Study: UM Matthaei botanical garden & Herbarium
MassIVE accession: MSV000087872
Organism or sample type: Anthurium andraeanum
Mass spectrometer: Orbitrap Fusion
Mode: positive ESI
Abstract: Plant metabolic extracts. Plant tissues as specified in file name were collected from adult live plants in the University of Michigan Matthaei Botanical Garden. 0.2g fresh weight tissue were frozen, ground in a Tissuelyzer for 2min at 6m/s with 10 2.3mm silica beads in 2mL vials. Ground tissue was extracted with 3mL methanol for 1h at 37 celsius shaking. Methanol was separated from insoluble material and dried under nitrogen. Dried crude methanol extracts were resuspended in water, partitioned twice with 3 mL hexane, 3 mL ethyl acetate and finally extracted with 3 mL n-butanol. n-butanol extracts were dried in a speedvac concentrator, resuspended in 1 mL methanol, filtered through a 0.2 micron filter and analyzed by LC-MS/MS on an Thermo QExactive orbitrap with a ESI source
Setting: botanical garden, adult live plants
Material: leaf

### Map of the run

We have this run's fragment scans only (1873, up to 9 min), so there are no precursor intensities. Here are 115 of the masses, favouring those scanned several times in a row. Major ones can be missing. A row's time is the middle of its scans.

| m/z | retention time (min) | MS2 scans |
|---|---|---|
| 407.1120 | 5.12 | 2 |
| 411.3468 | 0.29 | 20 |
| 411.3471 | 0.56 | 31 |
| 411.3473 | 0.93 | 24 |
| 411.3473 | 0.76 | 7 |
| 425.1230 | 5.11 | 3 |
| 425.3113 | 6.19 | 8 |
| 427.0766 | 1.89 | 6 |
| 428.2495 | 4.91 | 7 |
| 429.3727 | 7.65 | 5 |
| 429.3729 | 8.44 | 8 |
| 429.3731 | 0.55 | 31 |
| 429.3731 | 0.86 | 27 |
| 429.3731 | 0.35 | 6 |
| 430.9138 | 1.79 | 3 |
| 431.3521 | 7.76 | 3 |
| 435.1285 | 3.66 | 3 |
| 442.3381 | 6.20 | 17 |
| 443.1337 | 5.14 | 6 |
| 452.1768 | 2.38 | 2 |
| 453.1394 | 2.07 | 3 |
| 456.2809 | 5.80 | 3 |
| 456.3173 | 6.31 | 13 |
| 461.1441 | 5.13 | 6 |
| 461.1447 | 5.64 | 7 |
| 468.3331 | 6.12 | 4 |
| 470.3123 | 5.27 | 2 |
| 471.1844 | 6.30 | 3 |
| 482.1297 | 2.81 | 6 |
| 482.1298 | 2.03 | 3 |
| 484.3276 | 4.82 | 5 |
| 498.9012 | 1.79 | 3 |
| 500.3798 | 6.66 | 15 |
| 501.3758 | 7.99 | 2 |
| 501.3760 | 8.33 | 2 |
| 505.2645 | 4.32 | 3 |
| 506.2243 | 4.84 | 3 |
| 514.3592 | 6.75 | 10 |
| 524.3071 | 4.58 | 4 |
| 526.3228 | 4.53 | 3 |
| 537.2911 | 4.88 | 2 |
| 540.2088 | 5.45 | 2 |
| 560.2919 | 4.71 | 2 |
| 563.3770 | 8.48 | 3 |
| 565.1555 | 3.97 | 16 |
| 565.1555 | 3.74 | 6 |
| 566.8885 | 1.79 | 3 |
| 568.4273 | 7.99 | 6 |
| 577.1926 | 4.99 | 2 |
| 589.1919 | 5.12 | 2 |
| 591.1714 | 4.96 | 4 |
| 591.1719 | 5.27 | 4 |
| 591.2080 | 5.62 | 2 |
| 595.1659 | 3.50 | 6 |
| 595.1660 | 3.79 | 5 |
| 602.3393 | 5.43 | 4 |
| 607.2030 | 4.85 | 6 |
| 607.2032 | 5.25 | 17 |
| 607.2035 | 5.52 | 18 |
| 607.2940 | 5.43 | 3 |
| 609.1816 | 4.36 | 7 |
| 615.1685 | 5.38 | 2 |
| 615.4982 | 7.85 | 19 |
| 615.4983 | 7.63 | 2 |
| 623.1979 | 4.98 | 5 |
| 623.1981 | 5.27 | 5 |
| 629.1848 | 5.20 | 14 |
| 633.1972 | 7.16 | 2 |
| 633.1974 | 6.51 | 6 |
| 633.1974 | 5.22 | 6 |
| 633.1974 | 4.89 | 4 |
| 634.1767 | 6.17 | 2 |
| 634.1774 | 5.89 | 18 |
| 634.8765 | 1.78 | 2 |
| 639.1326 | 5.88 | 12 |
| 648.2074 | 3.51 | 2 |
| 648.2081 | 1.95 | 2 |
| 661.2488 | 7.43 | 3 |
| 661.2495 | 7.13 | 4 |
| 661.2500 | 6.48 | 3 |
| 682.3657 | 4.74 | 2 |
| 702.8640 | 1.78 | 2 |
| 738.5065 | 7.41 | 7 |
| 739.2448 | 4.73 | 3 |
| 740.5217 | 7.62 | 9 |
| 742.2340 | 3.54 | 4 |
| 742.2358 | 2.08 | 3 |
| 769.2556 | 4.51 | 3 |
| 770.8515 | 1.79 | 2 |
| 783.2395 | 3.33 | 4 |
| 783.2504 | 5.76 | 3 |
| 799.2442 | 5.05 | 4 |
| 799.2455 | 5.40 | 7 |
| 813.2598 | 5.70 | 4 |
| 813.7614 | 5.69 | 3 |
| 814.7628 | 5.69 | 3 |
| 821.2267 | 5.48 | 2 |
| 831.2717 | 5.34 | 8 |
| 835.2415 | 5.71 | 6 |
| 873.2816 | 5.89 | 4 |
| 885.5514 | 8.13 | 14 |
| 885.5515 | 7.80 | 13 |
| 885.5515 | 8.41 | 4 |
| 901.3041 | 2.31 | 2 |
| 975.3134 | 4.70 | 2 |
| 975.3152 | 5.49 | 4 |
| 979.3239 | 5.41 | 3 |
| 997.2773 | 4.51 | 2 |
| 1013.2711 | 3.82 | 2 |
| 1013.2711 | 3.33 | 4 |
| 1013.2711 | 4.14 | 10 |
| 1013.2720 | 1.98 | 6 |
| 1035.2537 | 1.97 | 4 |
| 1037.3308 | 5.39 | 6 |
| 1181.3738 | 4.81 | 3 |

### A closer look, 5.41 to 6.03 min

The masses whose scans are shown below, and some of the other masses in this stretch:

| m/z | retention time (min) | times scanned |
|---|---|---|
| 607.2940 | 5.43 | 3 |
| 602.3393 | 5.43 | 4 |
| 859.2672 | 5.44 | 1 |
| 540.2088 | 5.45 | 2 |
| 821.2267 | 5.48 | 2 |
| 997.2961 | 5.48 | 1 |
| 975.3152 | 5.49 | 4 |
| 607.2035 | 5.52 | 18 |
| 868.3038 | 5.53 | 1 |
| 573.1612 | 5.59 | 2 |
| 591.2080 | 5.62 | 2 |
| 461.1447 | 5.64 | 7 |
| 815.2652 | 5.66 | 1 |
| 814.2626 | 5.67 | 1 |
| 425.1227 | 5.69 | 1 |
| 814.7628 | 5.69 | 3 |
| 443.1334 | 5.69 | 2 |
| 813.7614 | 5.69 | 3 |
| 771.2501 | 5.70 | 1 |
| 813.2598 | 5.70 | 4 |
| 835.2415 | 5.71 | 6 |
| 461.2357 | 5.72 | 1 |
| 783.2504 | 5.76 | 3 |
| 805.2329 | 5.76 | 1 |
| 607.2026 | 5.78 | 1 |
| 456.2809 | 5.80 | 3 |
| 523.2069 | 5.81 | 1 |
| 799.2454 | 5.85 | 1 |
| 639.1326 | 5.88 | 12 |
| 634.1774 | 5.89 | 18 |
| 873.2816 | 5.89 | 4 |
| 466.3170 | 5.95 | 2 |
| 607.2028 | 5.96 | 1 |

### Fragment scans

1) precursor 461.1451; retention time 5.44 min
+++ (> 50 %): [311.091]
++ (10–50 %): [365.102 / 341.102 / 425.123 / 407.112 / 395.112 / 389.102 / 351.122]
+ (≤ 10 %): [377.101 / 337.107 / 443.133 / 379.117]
Ion formula C23H25O10+; adduct and structure open.
Peak assignments:
- 311.091 C18H15O5+
- 337.107 C20H17O5+
- 341.102 C19H17O6+
- 351.122 C21H19O5+
- 365.102 C21H17O6+
- 377.101 C22H17O6+
- 379.117 C22H19O6+
- 389.102 C23H17O6+
- 395.112 C22H19O7+
- 407.112 C23H19O7+ loss of 3 H2O
- 425.123 C23H21O8+ loss of 2 H2O
- 443.133 C23H23O9+ loss of H2O

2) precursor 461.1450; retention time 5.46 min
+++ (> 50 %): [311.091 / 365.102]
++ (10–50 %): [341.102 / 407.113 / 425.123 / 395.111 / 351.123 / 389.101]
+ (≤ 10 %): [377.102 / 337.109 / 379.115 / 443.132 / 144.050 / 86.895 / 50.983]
Ion C23H25O10+, likely [M+H]+ of C23H24O10; structure open.
Peak assignments:
- 311.091 C18H15O5+
- 341.102 C19H17O6+
- 351.123 C21H19O5+
- 365.102 C21H17O6+
- 377.102 C22H17O6+
- 389.101 C23H17O6+
- 407.113 C23H19O7+ loss of 3 H2O
- 425.123 C23H21O8+ loss of 2 H2O
- 443.132 C23H23O9+ loss of H2O

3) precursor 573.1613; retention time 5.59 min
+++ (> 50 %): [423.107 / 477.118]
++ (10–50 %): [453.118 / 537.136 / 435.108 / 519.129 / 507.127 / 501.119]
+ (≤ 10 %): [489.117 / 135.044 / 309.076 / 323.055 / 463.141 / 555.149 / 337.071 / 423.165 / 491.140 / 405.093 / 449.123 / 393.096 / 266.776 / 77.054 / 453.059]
Ion C28H29O13+, likely [M+H]+ of C28H28O13; structure open.
Peak assignments:
- 135.044 C8H7O2+
- 309.076 C18H13O5+
- 323.055 C18H11O6+
- 337.071 C19H13O6+
- 423.107 C23H19O8+
- 435.108 C24H19O8+
- 453.118 C24H21O9+
- 477.118 C26H21O9+
- 489.117 C27H21O9+
- 501.119 C28H21O9+
- 507.127 C27H23O10+
- 519.129 C28H23O10+ loss of 3 H2O
- 555.149 C28H27O12+ loss of H2O

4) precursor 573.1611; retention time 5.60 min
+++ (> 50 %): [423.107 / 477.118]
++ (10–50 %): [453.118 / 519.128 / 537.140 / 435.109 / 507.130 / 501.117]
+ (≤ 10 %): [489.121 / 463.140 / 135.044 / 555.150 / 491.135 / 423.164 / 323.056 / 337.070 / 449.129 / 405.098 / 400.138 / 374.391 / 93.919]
Ion C28H29O13+, likely [M+H]+ of C28H28O13; structure open.
Peak assignments:
- 135.044 C8H7O2+
- 323.056 C18H11O6+
- 337.070 C19H13O6+
- 423.107 C23H19O8+
- 435.109 C24H19O8+
- 453.118 C24H21O9+
- 463.140 C26H23O8+
- 477.118 C26H21O9+
- 491.135 C27H23O9+
- 501.117 C28H21O9+
- 507.130 C27H23O10+
- 519.128 C28H23O10+ loss of 3 H2O
- 537.140 C28H25O11+ loss of 2 H2O
- 555.150 C28H27O12+ loss of H2O

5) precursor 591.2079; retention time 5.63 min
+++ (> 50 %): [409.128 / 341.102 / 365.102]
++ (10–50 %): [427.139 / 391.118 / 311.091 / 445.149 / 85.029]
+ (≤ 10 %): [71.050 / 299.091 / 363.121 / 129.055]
Level 3: related to the [M+H]+ ion of embinin, COc1ccc(-c2cc(=O)c3c(O)c(C4OC(CO)C(O)C(O)C4OC4OC(C)C(O)C(O)C4O)c(OC)cc3o2)cc1, with -O (-15.9949 Da). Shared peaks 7, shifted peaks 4. So [M+H]+ of C29H34O13. Probably one oxygen fewer (a deoxy form); the site is not known. The link is tentative.
Peak assignments:
- 71.050 C4H7O+
- 85.029 C4H5O2+
- 129.055 C6H9O3+
- 299.091 C17H15O5+
- 311.091 C18H15O5+
- 341.102 C19H17O6+
- 365.102 C21H17O6+
- 409.128 C23H21O7+
- 427.139 C23H23O8+

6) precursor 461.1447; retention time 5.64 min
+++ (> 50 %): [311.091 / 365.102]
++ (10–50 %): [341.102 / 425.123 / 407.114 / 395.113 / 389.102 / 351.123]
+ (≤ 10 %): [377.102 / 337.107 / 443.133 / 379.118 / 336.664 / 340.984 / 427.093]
Ion formula C23H25O10+; adduct and structure open.
Peak assignments:
- 311.091 C18H15O5+
- 337.107 C20H17O5+
- 341.102 C19H17O6+
- 351.123 C21H19O5+
- 365.102 C21H17O6+
- 377.102 C22H17O6+
- 379.118 C22H19O6+
- 389.102 C23H17O6+
- 395.113 C22H19O7+
- 407.114 C23H19O7+ loss of 3 H2O
- 425.123 C23H21O8+ loss of 2 H2O
- 443.133 C23H23O9+ loss of H2O

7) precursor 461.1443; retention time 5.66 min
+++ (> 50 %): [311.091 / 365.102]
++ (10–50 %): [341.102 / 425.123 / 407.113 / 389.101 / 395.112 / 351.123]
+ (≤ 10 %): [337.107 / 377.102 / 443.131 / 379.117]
Ion formula C23H25O10+; adduct and structure open.
Peak assignments:
- 311.091 C18H15O5+
- 337.107 C20H17O5+
- 341.102 C19H17O6+
- 351.123 C21H19O5+
- 365.102 C21H17O6+
- 377.102 C22H17O6+
- 379.117 C22H19O6+
- 389.101 C23H17O6+
- 395.112 C22H19O7+
- 407.113 C23H19O7+ loss of 3 H2O
- 425.123 C23H21O8+ loss of 2 H2O

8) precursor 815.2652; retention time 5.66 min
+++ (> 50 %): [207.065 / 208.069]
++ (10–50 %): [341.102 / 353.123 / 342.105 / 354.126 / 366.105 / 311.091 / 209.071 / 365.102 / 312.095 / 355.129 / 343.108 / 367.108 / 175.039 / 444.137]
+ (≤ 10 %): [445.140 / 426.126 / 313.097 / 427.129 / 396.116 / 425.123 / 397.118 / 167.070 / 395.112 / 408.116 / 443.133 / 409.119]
Ion formula probably C40H45O18+. What was isolated is the M+2 isotope of that ion.

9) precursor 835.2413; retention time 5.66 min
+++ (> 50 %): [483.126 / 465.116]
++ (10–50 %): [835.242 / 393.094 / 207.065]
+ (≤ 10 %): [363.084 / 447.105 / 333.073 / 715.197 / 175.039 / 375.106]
Ion C40H44NaO18+, likely [M+Na]+ of C40H44O18; structure open.
Peak assignments:
- 207.065 C11H11O4+
- 333.073 C18H14NaO5+
- 363.084 C19H16NaO6+
- 393.094 C20H18NaO7+
- 447.105 C23H20NaO8+
- 465.116 C23H22NaO9+
- 483.126 C23H24NaO10+
- 835.242 C40H44NaO18+ (precursor)

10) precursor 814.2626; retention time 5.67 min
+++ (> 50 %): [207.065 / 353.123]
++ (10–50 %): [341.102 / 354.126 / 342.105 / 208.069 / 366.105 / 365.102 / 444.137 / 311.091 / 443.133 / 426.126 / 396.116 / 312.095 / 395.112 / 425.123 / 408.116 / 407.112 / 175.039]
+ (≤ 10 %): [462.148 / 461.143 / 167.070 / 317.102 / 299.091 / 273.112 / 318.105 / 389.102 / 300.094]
Ion C40H45O18+, likely [M+H]+ of C40H44O18; structure open. What was isolated is the M+1 isotope of that ion.

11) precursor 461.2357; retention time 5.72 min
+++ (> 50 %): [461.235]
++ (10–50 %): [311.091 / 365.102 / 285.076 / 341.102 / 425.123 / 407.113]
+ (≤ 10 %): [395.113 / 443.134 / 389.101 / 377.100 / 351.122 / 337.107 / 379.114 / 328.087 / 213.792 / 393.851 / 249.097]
Ion formula C20H38NaO10+; adduct and structure open. Another ion of the same compound would help confirm this.

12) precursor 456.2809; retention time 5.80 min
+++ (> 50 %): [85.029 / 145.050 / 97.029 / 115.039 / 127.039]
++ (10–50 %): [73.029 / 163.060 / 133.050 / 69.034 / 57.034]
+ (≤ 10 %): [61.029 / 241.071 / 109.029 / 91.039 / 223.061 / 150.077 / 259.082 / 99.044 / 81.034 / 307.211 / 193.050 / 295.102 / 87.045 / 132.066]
Tentatively CCCCCCCCOC1OC(COC2OC(C)C(O)C(O)C2O)C(O)C(O)C1O or a related isomer (C20H38O10, [M+NH4]+). Class: Fatty Acyls.
Peak assignments:
- 57.034 C3H5O+
- 61.029 C2H5O2+
- 69.034 C4H5O+
- 73.029 C3H5O2+
- 85.029 C4H5O2+
- 91.039 C3H7O3+
- 97.029 C5H5O2+
- 109.029 C6H5O2+
- 115.039 C5H7O3+
- 127.039 C6H7O3+
- 133.050 C5H9O4+
- 145.050 C6H9O4+
- 150.077 C5H12NO4+
- 163.060 C6H11O5+
- 223.061 C11H11O5+
- 241.071 C11H13O6+

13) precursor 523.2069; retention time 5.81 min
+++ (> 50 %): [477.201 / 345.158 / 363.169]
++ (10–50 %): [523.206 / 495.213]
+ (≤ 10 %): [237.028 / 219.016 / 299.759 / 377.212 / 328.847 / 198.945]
Candidate ion formulas, none certain: C20H35N4O10S+, score 0.10. Mass differences fit CO to 495.213, CH2O2 to 477.201.

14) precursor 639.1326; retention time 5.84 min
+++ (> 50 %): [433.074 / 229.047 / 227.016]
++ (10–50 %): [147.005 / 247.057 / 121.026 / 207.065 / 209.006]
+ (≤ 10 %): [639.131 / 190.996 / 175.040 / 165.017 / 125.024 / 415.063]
Ion C29H28NaO15+, likely [M+Na]+ of C29H28O15; structure open.
Peak assignments:
- 121.026 C5H6NaO2+
- 147.005 C6H4NaO3+
- 190.996 C7H4NaO5+
- 207.065 C11H11O4+
- 209.006 C7H6NaO6+
- 227.016 C7H8NaO7+
- 229.047 C11H10NaO4+
- 247.057 C11H12NaO5+
- 433.074 C18H18NaO11+
- 639.131 C29H28NaO15+ (precursor)

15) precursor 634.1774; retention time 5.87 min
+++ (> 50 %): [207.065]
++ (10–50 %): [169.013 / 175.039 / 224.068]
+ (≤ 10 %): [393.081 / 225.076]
Appears at about the same time as scan 14, and together they fit one molecule, C29H28O15, as [M+Na]+ there and [M+NH4]+ here. The ion is then C29H32NO15+.
Peak assignments:
- 169.013 C7H5O5+
- 175.039 C10H7O3+
- 207.065 C11H11O4+
- 224.068 C11H12O5+•
- 393.081 C18H17O10+

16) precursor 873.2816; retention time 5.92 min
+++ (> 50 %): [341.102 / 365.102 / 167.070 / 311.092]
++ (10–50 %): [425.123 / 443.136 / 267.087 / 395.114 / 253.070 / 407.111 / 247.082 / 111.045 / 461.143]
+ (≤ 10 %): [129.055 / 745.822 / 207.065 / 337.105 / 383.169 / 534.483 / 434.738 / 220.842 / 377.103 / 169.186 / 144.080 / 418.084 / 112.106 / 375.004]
Ion C42H49O20+, likely [M+H]+ of C42H48O20; structure open. Class: Flavonoids.
Peak assignments:
- 111.045 C6H7O2+
- 129.055 C6H9O3+
- 167.070 C9H11O3+
- 207.065 C11H11O4+
- 247.082 C10H15O7+
- 253.070 C12H13O6+
- 267.087 C13H15O6+
- 311.092 C18H15O5+
- 341.102 C19H17O6+
- 365.102 C21H17O6+
- 377.103 C22H17O6+
- 383.169 C19H27O8+
- 395.114 C22H19O7+
- 407.111 C23H19O7+
- 425.123 C23H21O8+
- 443.136 C23H23O9+
- 461.143 C23H25O10+

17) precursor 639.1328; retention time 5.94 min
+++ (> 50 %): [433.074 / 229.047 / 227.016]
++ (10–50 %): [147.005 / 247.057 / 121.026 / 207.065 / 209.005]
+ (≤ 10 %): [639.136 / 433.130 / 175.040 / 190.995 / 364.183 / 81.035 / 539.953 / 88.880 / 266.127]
Ion C29H28NaO15+, likely [M+Na]+ of C29H28O15; structure open.
Peak assignments:
- 121.026 C5H6NaO2+
- 147.005 C6H4NaO3+
- 207.065 C11H11O4+
- 209.005 C7H6NaO6+
- 227.016 C7H8NaO7+
- 229.047 C11H10NaO4+
- 247.057 C11H12NaO5+
- 433.074 C18H18NaO11+
- 433.130 C25H21O7+
- 639.136 C29H28NaO15+ (precursor)

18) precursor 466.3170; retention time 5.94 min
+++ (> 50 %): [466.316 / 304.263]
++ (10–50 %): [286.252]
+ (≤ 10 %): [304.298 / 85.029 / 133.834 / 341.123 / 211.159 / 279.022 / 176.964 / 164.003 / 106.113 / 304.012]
Ion formula probably C26H44NO6+.
Peak assignments:
- 85.029 C4H5O2+
- 304.263 C20H34NO+
- 466.316 C26H44NO6+ (precursor)

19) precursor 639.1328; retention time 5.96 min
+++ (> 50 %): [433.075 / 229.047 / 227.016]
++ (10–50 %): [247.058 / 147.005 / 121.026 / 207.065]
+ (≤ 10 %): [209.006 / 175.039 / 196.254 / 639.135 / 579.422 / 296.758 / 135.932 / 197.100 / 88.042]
Ion C29H28NaO15+, likely [M+Na]+ of C29H28O15; structure open.
Peak assignments:
- 121.026 C5H6NaO2+
- 147.005 C6H4NaO3+
- 175.039 C10H7O3+
- 207.065 C11H11O4+
- 209.006 C7H6NaO6+
- 227.016 C7H8NaO7+
- 229.047 C11H10NaO4+
- 247.058 C11H12NaO5+
- 433.075 C18H18NaO11+
- 639.135 C29H28NaO15+ (precursor)

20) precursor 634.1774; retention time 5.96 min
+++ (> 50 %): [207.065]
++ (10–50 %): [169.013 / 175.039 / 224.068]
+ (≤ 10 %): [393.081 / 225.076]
Appears at about the same time as scan 14, and together they fit one molecule, C29H28O15, as [M+Na]+ there and [M+NH4]+ here. So this ion is probably C29H32NO15+.
Peak assignments:
- 169.013 C7H5O5+
- 175.039 C10H7O3+
- 207.065 C11H11O4+
- 224.068 C11H12O5+•
- 393.081 C18H17O10+

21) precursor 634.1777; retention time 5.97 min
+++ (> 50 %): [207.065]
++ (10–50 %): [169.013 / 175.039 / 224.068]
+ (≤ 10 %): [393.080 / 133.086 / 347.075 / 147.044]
Appears at about the same time as scan 14, and together they fit one molecule, C29H28O15, as [M+Na]+ there and [M+NH4]+ here. So this ion is probably C29H32NO15+.
Peak assignments:
- 169.013 C7H5O5+
- 175.039 C10H7O3+
- 207.065 C11H11O4+
- 224.068 C11H12O5+•

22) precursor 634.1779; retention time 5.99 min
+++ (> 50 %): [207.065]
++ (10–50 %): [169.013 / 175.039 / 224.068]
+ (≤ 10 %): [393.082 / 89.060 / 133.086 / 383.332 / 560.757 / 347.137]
Elutes with scan 14, and the two masses fit one molecule, C29H28O15, as [M+Na]+ there and [M+NH4]+ here. So this ion is probably C29H32NO15+.
Peak assignments:
- 89.060 C4H9O2+
- 169.013 C7H5O5+
- 175.039 C10H7O3+
- 207.065 C11H11O4+
- 224.068 C11H12O5+•
- 393.082 C18H17O10+

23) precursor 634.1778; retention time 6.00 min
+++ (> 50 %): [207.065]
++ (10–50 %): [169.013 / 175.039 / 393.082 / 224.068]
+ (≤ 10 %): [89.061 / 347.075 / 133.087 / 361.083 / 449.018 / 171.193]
Comes out with scan 14, and the two masses fit one molecule, C29H28O15, as [M+Na]+ there and [M+NH4]+ here. The ion is then C29H32NO15+.
Peak assignments:
- 89.061 C4H9O2+
- 169.013 C7H5O5+
- 175.039 C10H7O3+
- 207.065 C11H11O4+
- 224.068 C11H12O5+•
- 393.082 C18H17O10+

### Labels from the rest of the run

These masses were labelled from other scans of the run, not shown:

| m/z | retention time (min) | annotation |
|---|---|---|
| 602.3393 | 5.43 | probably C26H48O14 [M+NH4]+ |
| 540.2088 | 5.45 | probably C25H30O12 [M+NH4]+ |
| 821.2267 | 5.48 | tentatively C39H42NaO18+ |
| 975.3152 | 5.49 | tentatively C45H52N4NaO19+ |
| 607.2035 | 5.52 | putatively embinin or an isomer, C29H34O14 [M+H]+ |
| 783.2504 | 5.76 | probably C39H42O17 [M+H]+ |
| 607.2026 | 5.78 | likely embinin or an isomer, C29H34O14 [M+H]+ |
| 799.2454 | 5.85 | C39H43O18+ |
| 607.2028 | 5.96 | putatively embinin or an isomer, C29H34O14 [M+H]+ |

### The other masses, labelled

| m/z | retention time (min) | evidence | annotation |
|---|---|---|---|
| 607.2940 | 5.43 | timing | probably [M+Na]+ of the molecule that gives 602.3393 (C26H48O14) |
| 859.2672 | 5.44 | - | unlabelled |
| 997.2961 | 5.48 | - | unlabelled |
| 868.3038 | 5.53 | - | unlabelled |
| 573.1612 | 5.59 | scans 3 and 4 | probably C28H28O13 [M+H]+ |
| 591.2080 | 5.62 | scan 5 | probably C29H34O13 [M+H]+ |
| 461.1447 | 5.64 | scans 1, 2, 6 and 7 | probably C23H24O10 [M+H]+ |
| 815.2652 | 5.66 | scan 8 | perhaps an isotope peak of C40H45O18+ |
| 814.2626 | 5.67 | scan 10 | perhaps an isotope peak of C40H45O18+ |
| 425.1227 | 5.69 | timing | probably [M+H-2H2O]+ of the molecule that gives 461.1447 (C23H24O10) |
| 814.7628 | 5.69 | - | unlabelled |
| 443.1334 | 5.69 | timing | probably [M+H-H2O]+ of the molecule that gives 461.1447 (C23H24O10) |
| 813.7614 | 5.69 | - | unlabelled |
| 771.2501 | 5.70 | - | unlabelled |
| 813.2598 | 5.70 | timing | probably [M+H]+ of the molecule that gives 835.2415 (C40H44O18) |
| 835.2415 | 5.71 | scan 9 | probably C40H44O18 [M+Na]+ |
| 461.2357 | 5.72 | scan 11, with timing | probably [M+Na]+ of the molecule that gives 456.2809 (C20H38O10) |
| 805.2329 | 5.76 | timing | probably [M+Na]+ of the molecule that gives 783.2504 (C39H42O17) |
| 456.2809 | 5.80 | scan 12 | tentatively CCCCCCCCOC1OC(COC2OC(C)C(O)C(O)C2O)C(O)C(O)C1O or an isomer, C20H38O10 [M+NH4]+ |
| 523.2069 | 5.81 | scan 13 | unlabelled |
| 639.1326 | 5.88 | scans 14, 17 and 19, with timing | probably [M+Na]+ of the molecule that gives 634.1774 (C29H28O15) |
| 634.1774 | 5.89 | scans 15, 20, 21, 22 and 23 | probably C29H28O15 [M+NH4]+ |
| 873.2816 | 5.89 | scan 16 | probably C42H48O20 [M+H]+ |
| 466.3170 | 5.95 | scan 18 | tentatively C26H44NO6+ |

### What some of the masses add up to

- At 5.43 min, 2 masses probably come from one molecule, C26H48O14: 602.3393 [M+NH4]+ and 607.2940 [M+Na]+.
- At 5.64 min, 3 masses probably come from one molecule, C23H24O10: 461.1447 [M+H]+, 443.1334 [M+H-H2O]+ and 425.1227 [M+H-2H2O]+.
- At 5.71 min, 2 masses probably come from one molecule, C40H44O18: 835.2415 [M+Na]+ and 813.2598 [M+H]+.
- At 5.76 min, 2 masses probably come from one molecule, C39H42O17: 783.2504 [M+H]+ and 805.2329 [M+Na]+.
- At 5.80 min, 2 masses probably come from one molecule, tentatively CCCCCCCCOC1OC(COC2OC(C)C(O)C(O)C2O)C(O)C(O)C1O or an isomer (C20H38O10): 456.2809 [M+NH4]+ and 461.2357 [M+Na]+.
- At 5.89 min, 2 masses probably come from one molecule, C29H28O15: 634.1774 [M+NH4]+ and 639.1326 [M+Na]+.